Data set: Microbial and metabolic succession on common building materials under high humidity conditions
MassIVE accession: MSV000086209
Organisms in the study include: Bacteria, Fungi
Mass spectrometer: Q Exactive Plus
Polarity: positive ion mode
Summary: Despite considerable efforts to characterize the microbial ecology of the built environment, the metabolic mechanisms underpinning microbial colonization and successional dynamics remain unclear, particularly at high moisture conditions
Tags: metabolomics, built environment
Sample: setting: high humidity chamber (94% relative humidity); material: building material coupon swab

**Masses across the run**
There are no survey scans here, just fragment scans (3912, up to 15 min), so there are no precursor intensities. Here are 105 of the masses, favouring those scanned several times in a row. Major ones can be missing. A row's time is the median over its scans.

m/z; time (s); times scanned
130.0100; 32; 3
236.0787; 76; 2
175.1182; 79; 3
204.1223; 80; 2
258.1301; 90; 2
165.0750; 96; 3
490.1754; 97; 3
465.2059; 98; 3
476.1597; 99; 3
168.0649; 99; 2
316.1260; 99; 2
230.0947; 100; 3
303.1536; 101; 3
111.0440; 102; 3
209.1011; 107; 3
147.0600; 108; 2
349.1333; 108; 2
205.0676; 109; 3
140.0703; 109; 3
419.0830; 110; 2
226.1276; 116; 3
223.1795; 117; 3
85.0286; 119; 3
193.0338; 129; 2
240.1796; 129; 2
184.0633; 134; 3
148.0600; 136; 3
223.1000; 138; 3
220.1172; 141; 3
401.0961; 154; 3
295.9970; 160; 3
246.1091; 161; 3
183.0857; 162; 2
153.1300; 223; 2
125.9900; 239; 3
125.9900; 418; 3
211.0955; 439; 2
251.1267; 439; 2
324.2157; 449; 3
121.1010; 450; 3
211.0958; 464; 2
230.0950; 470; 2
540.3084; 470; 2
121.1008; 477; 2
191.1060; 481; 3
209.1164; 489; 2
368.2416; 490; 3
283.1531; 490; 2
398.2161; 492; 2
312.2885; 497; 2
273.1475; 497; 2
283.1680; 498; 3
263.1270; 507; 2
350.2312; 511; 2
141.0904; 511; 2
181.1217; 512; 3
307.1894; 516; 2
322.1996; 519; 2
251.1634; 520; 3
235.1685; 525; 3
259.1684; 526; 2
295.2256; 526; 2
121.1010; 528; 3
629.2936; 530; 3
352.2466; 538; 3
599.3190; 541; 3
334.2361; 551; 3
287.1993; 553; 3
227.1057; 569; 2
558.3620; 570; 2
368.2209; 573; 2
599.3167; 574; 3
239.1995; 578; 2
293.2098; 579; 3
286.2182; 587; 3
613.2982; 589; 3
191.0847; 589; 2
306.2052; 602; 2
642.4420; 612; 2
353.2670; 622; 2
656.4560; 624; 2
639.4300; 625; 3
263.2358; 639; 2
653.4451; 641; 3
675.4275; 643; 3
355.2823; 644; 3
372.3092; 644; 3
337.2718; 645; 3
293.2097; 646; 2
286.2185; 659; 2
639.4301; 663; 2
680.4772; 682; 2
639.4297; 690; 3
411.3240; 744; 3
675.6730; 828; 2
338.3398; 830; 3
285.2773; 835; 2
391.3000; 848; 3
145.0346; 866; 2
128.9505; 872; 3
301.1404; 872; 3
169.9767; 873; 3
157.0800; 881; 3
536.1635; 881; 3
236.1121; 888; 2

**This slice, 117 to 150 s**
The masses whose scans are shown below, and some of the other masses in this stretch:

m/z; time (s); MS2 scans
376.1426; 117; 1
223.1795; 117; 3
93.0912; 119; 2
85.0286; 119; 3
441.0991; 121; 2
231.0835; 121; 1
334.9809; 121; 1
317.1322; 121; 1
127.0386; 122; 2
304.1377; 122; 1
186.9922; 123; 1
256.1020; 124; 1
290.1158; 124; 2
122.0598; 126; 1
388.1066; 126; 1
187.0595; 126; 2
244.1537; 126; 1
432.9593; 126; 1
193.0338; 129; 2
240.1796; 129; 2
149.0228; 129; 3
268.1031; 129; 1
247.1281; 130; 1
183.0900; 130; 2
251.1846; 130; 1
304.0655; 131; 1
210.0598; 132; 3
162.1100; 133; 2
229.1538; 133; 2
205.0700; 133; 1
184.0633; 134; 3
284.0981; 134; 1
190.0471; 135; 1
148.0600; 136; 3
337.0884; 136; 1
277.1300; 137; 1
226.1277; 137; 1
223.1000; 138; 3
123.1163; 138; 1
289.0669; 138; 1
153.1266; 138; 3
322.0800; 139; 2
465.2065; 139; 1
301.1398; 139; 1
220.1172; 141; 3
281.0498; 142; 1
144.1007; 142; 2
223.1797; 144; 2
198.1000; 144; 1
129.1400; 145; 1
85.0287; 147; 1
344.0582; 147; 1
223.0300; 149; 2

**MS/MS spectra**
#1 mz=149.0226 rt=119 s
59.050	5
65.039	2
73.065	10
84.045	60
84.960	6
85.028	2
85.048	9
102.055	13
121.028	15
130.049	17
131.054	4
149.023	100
Ion formula probably C8H5O3+.

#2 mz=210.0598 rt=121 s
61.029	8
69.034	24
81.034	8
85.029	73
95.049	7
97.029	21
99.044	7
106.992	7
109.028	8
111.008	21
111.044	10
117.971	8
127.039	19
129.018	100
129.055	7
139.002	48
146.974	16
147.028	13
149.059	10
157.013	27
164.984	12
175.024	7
Ion C6H12NO7+, likely [M+NH4]+ of C6H8O7; structure open. Estimated probability 0.98.
Peak formulas, by exact mass: 61.029 C2H5O2+ | 69.034 C4H5O+ | 81.034 C5H5O+ | 85.029 C4H5O2+ | 97.029 C5H5O2+ | 99.044 C5H7O2+ | 111.008 C5H3O3+ | 129.018 C5H5O4+ | 147.028 C5H7O5+ | 157.013 C6H5O5+ | 175.024 C6H7O6+
Structure candidates for C6H8O7 [M+NH4]+, most likely first: 49% Citric acid, O=C(O)CC(O)(CC(=O)O)C(=O)O | 5% 2-(dioxiran-3-ylmethyl)-2-hydroxybutanedioic acid, O=C(O)CC(O)(CC1OO1)C(=O)O | 3% 4,5-dehydro-glucuronic acid, O=C(O)C1=C(O)C(O)C(O)C(O)O1 | 3% Glucaro-1,4-lactone, O=C1OC(C(O)C(=O)O)C(O)C1O | 40% none of these

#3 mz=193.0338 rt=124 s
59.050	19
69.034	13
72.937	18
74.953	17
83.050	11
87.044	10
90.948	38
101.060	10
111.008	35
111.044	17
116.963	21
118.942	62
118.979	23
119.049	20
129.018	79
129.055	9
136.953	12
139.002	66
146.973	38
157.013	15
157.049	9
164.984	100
Ion C6H9O7+, likely [M+H]+ of C6H8O7; structure open. Much of the strong signal is not assigned to this ion.

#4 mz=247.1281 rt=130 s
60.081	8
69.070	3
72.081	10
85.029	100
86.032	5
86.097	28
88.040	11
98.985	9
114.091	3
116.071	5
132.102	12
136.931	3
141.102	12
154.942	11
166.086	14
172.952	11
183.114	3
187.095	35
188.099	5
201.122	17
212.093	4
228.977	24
Ion C10H19N2O5+, likely [M+H]+ of C10H18N2O5; structure open. Estimated probability 0.97. Class: Carboxylic acids and derivatives.
Peak formulas, by exact mass: 60.081 C3H10N+ | 72.081 C4H10N+ | 85.029 C4H5O2+ | 86.097 C5H12N+ | 88.040 C3H6NO2+ | 116.071 C5H10NO2+ | 132.102 C6H14NO2+ | 141.102 C7H13N2O+ | 166.086 C9H12NO2+

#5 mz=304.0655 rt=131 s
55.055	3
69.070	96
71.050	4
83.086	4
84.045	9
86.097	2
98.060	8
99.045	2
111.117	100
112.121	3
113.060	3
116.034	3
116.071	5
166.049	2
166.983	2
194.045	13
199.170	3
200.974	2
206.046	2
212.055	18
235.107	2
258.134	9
Ion formula probably C11H14NO9+. Estimated probability 0.68.
Peak formulas, by exact mass: 69.070 C5H9+ | 84.045 C4H6NO+ | 98.060 C5H8NO+ | 116.071 C5H10NO2+ | 194.045 C9H8NO4+ | 212.055 C9H10NO5+

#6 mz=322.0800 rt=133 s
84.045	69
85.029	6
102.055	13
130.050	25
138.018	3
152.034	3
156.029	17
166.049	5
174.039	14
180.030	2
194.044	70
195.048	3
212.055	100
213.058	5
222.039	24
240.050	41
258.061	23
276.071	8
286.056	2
By mass alone: 130.050 C5H8NO3+, 102.055 C4H8NO2+, 85.029 C4H5O2+, 84.045 C4H6NO+. Often a marker: 84.045 (glutamate or glutamine fragment); isomers are possible. No formula scored well. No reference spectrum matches.

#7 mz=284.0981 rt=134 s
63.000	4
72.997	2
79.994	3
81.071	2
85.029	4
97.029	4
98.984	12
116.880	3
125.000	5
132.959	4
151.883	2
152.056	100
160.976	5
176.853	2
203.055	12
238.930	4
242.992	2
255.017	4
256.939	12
Ion C10H14N5O5+, likely [M+H]+ of C10H13N5O5; structure open. Estimated probability 0.74.
Peak formulas, by exact mass: 97.029 C5H5O2+ | 152.056 C5H6N5O+
Structure candidates for C10H13N5O5 [M+H]+, most likely first: 16% Crotonoside, Nc1nc(O)nc2c1ncn2C1OC(CO)C(O)C1O | 11% Guanosine, Nc1nc2c(ncn2C2OC(CO)C(O)C2O)c(=O)[nH]1 | 73% none of these

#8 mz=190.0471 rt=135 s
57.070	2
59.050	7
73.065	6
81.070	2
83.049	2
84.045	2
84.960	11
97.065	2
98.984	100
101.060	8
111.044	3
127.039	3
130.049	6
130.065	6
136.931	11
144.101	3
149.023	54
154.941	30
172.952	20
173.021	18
Ion formula probably C3H13NO6P+. Much of the strong signal is not assigned to this ion.

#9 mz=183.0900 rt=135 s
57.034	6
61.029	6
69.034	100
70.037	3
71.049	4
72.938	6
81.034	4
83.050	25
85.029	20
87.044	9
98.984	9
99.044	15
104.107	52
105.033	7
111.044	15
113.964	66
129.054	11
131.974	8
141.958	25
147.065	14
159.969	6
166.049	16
By mass alone: 111.044 C6H7O2+, 104.107 C5H14NO+, 61.029 C2H5O2+. Often a marker: 104.107 (choline); isomers are possible. No formula scored well. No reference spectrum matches.

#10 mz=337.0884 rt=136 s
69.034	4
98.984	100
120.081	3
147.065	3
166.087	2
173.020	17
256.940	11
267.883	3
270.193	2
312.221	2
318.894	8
Ion C9H22O11P+, likely [M+H]+ of C9H21O11P; structure open. Estimated probability 0.93.
Peak formulas, by exact mass: 69.034 C4H5O+ | 98.984 H4O4P+ | 173.020 C3H10O6P+
Structure candidates for C9H21O11P [M+H]+, most likely first: 17% O=P(O)(OCC(O)CO)OCC(O)C(O)C(O)C(O)CO (in silico) | 83% none of these

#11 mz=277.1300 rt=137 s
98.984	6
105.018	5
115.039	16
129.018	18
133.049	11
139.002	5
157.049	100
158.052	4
By mass alone: 115.039 C5H7O3+, 105.018 C3H5O4+. No formula scored well. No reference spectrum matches.

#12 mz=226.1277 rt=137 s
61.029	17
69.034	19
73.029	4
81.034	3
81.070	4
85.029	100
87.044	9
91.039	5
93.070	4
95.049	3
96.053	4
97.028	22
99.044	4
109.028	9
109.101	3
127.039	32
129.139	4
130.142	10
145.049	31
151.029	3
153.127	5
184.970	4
Tentatively Eleutheroside C, CCOC1OC(CO)C(O)C(O)C1O or a related isomer (C8H16O6, [M+NH4]+). Estimated probability 0.61. Class: Organooxygen compounds.
Peak formulas, by exact mass: 61.029 C2H5O2+ | 69.034 C4H5O+ | 73.029 C3H5O2+ | 81.070 C6H9+ | 85.029 C4H5O2+ | 87.044 C4H7O2+ | 91.039 C3H7O3+ | 97.028 C5H5O2+ | 109.028 C6H5O2+ | 127.039 C6H7O3+ | 145.049 C6H9O4+

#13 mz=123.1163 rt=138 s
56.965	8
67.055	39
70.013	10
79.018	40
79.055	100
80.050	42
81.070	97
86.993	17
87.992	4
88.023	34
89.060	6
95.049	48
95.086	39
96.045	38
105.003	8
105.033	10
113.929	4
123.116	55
Ion formula probably C9H15+. Estimated probability 0.69.
Peak formulas, by exact mass: 67.055 C5H7+ | 79.055 C6H7+ | 81.070 C6H9+ | 95.086 C7H11+ | 123.116 precursor

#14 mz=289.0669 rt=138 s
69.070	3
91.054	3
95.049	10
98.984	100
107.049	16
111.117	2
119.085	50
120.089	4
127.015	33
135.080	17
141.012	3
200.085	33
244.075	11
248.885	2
Ion C8H18O9P+, likely [M+H]+ of C8H17O9P; structure open. Estimated probability 0.80.
Peak formulas, by exact mass: 95.049 C6H7O+ | 98.984 H4O4P+ | 107.049 C7H7O+ | 127.015 C2H8O4P+
Structure candidates for C8H17O9P [M+H]+, most likely first: 46% ethyl (2,3,4,5,6-pentahydroxycyclohexyl) hydrogen phosphate, CCOP(=O)(O)OC1C(O)C(O)C(O)C(O)C1O | 54% none of these

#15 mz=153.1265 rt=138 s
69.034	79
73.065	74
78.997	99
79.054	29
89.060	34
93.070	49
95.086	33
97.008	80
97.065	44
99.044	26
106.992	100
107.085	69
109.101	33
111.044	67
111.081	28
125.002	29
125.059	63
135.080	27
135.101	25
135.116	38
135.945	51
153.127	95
Ion C10H17O+, likely [M+H]+ of C10H16O; structure open.

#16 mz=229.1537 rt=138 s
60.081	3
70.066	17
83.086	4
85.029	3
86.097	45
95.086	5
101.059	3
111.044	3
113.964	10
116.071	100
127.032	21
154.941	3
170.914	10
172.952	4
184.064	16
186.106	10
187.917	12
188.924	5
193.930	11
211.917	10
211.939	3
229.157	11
Ion C11H21N2O3+, likely [M+H]+ of C11H20N2O3; structure open. Estimated probability 0.94. Class: Carboxylic acids and derivatives.
Peak formulas, by exact mass: 70.066 C4H8N+ | 83.086 C6H11+ | 86.097 C5H12N+ | 95.086 C7H11+ | 116.071 C5H10NO2+ | 229.157 precursor
Structure candidates for C11H20N2O3 [M+H]+, most likely first: 14% H-Ile-Pro-OH, CCC(C)C(N)C(=O)N1CCCC1C(=O)O | 9% Leucylproline, CC(C)CC(N)C(=O)N1CCCC1C(=O)O | 77% none of these

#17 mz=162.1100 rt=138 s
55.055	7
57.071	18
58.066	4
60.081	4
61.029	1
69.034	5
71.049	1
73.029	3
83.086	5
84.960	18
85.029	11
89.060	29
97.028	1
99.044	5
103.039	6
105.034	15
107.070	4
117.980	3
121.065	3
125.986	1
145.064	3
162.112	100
The ion is C7H16NO3+. Estimated probability 0.92.
Peak formulas, by exact mass: 55.055 C4H7+ | 57.071 C4H9+ | 58.066 C3H8N+ | 60.081 C3H10N+ | 61.029 C2H5O2+ | 69.034 C4H5O+ | 71.049 C4H7O+ | 73.029 C3H5O2+ | 83.086 C6H11+ | 85.029 C4H5O2+ | 89.060 C4H9O2+ | 99.044 C5H7O2+ | 103.039 C4H7O3+ | 107.070 C4H11O3+ | 162.112 precursor

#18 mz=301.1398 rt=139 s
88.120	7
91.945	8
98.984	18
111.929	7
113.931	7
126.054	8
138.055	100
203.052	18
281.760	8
Ion formula probably C14H17N6O2+. Estimated probability 0.66.
Peak formulas, by exact mass: 126.054 C6H8NO2+ | 138.055 C7H8NO2+

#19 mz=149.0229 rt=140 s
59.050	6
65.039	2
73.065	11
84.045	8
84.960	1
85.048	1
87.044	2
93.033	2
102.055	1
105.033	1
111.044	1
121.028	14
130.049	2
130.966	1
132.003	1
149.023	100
The ion is C8H5O3+.

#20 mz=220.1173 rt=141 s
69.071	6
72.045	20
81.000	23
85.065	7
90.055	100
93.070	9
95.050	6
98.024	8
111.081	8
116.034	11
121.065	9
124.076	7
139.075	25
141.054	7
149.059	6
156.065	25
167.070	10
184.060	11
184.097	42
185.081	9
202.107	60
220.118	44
The ion is C9H18NO5+. Estimated probability 1.00.
Peak formulas, by exact mass: 69.071 C5H9+ | 72.045 C3H6NO+ | 85.065 C5H9O+ | 90.055 C3H8NO2+ | 93.070 C7H9+ | 95.050 C6H7O+ | 98.024 C4H4NO2+ | 111.081 C7H11O+ | 116.034 C4H6NO3+ | 121.065 C8H9O+ | 124.076 C7H10NO+ | 139.075 C8H11O2+ | 141.054 C7H9O3+ | 149.059 C9H9O2+ | 156.065 C7H10NO3+ | 167.070 C9H11O3+ | 184.097 C9H14NO3+ | 185.081 C9H13O4+ | 202.107 C9H16NO4+ | 220.118 precursor

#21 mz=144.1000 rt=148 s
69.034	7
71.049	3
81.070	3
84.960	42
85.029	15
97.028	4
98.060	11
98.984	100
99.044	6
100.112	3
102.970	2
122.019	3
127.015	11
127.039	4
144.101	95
Ion formula probably C7H14NO2+. Much of the strong signal is not assigned to this ion.

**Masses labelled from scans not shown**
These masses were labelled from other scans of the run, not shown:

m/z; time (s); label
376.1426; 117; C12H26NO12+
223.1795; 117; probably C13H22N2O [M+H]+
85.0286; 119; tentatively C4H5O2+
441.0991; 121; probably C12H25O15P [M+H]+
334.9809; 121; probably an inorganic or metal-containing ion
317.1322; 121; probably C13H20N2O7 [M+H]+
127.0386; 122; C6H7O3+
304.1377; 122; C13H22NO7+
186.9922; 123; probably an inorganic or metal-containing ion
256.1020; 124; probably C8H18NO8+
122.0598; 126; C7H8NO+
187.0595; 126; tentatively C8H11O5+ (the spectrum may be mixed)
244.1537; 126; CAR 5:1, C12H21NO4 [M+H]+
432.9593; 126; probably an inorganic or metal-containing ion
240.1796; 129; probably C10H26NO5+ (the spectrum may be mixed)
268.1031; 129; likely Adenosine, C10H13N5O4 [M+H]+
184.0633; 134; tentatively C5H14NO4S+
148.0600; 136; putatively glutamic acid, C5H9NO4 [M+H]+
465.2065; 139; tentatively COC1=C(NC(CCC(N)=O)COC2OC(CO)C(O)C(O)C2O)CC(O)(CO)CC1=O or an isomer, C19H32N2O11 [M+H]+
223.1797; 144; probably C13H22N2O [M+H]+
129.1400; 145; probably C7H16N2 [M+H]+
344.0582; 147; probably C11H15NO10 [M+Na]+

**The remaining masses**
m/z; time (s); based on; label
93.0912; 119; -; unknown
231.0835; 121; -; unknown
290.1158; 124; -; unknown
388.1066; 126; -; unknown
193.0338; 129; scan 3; probably C6H8O7 [M+H]+ (the spectrum may be mixed)
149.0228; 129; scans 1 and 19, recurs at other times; tentatively C8H5O3+ (perhaps background, or a peak's tail)
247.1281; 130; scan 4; probably C10H18N2O5 [M+H]+
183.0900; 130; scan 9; unknown
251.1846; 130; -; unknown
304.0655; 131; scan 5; tentatively C11H14NO9+
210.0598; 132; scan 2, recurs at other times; probably C6H8O7 [M+NH4]+ (perhaps background, or a peak's tail)
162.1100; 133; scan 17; C7H16NO3+
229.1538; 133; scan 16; probably C11H20N2O3 [M+H]+
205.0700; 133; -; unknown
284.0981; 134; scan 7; probably C10H13N5O5 [M+H]+
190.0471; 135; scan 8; tentatively C3H13NO6P+ (the spectrum may be mixed)
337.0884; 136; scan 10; probably C9H21O11P [M+H]+
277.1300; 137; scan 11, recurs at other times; unknown (perhaps background, or a peak's tail)
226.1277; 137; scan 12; tentatively Eleutheroside C or an isomer, C8H16O6 [M+NH4]+
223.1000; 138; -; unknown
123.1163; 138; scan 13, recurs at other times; tentatively C9H15+ (perhaps background, or a peak's tail)
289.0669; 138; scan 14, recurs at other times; probably C8H17O9P [M+H]+ (perhaps background, or a peak's tail)
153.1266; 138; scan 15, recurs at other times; probably C10H16O [M+H]+ (perhaps background, or a peak's tail)
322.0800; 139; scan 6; unknown
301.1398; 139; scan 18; tentatively C14H17N6O2+
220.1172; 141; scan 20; C9H18NO5+
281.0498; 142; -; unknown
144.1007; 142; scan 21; tentatively C7H14NO2+ (the spectrum may be mixed)
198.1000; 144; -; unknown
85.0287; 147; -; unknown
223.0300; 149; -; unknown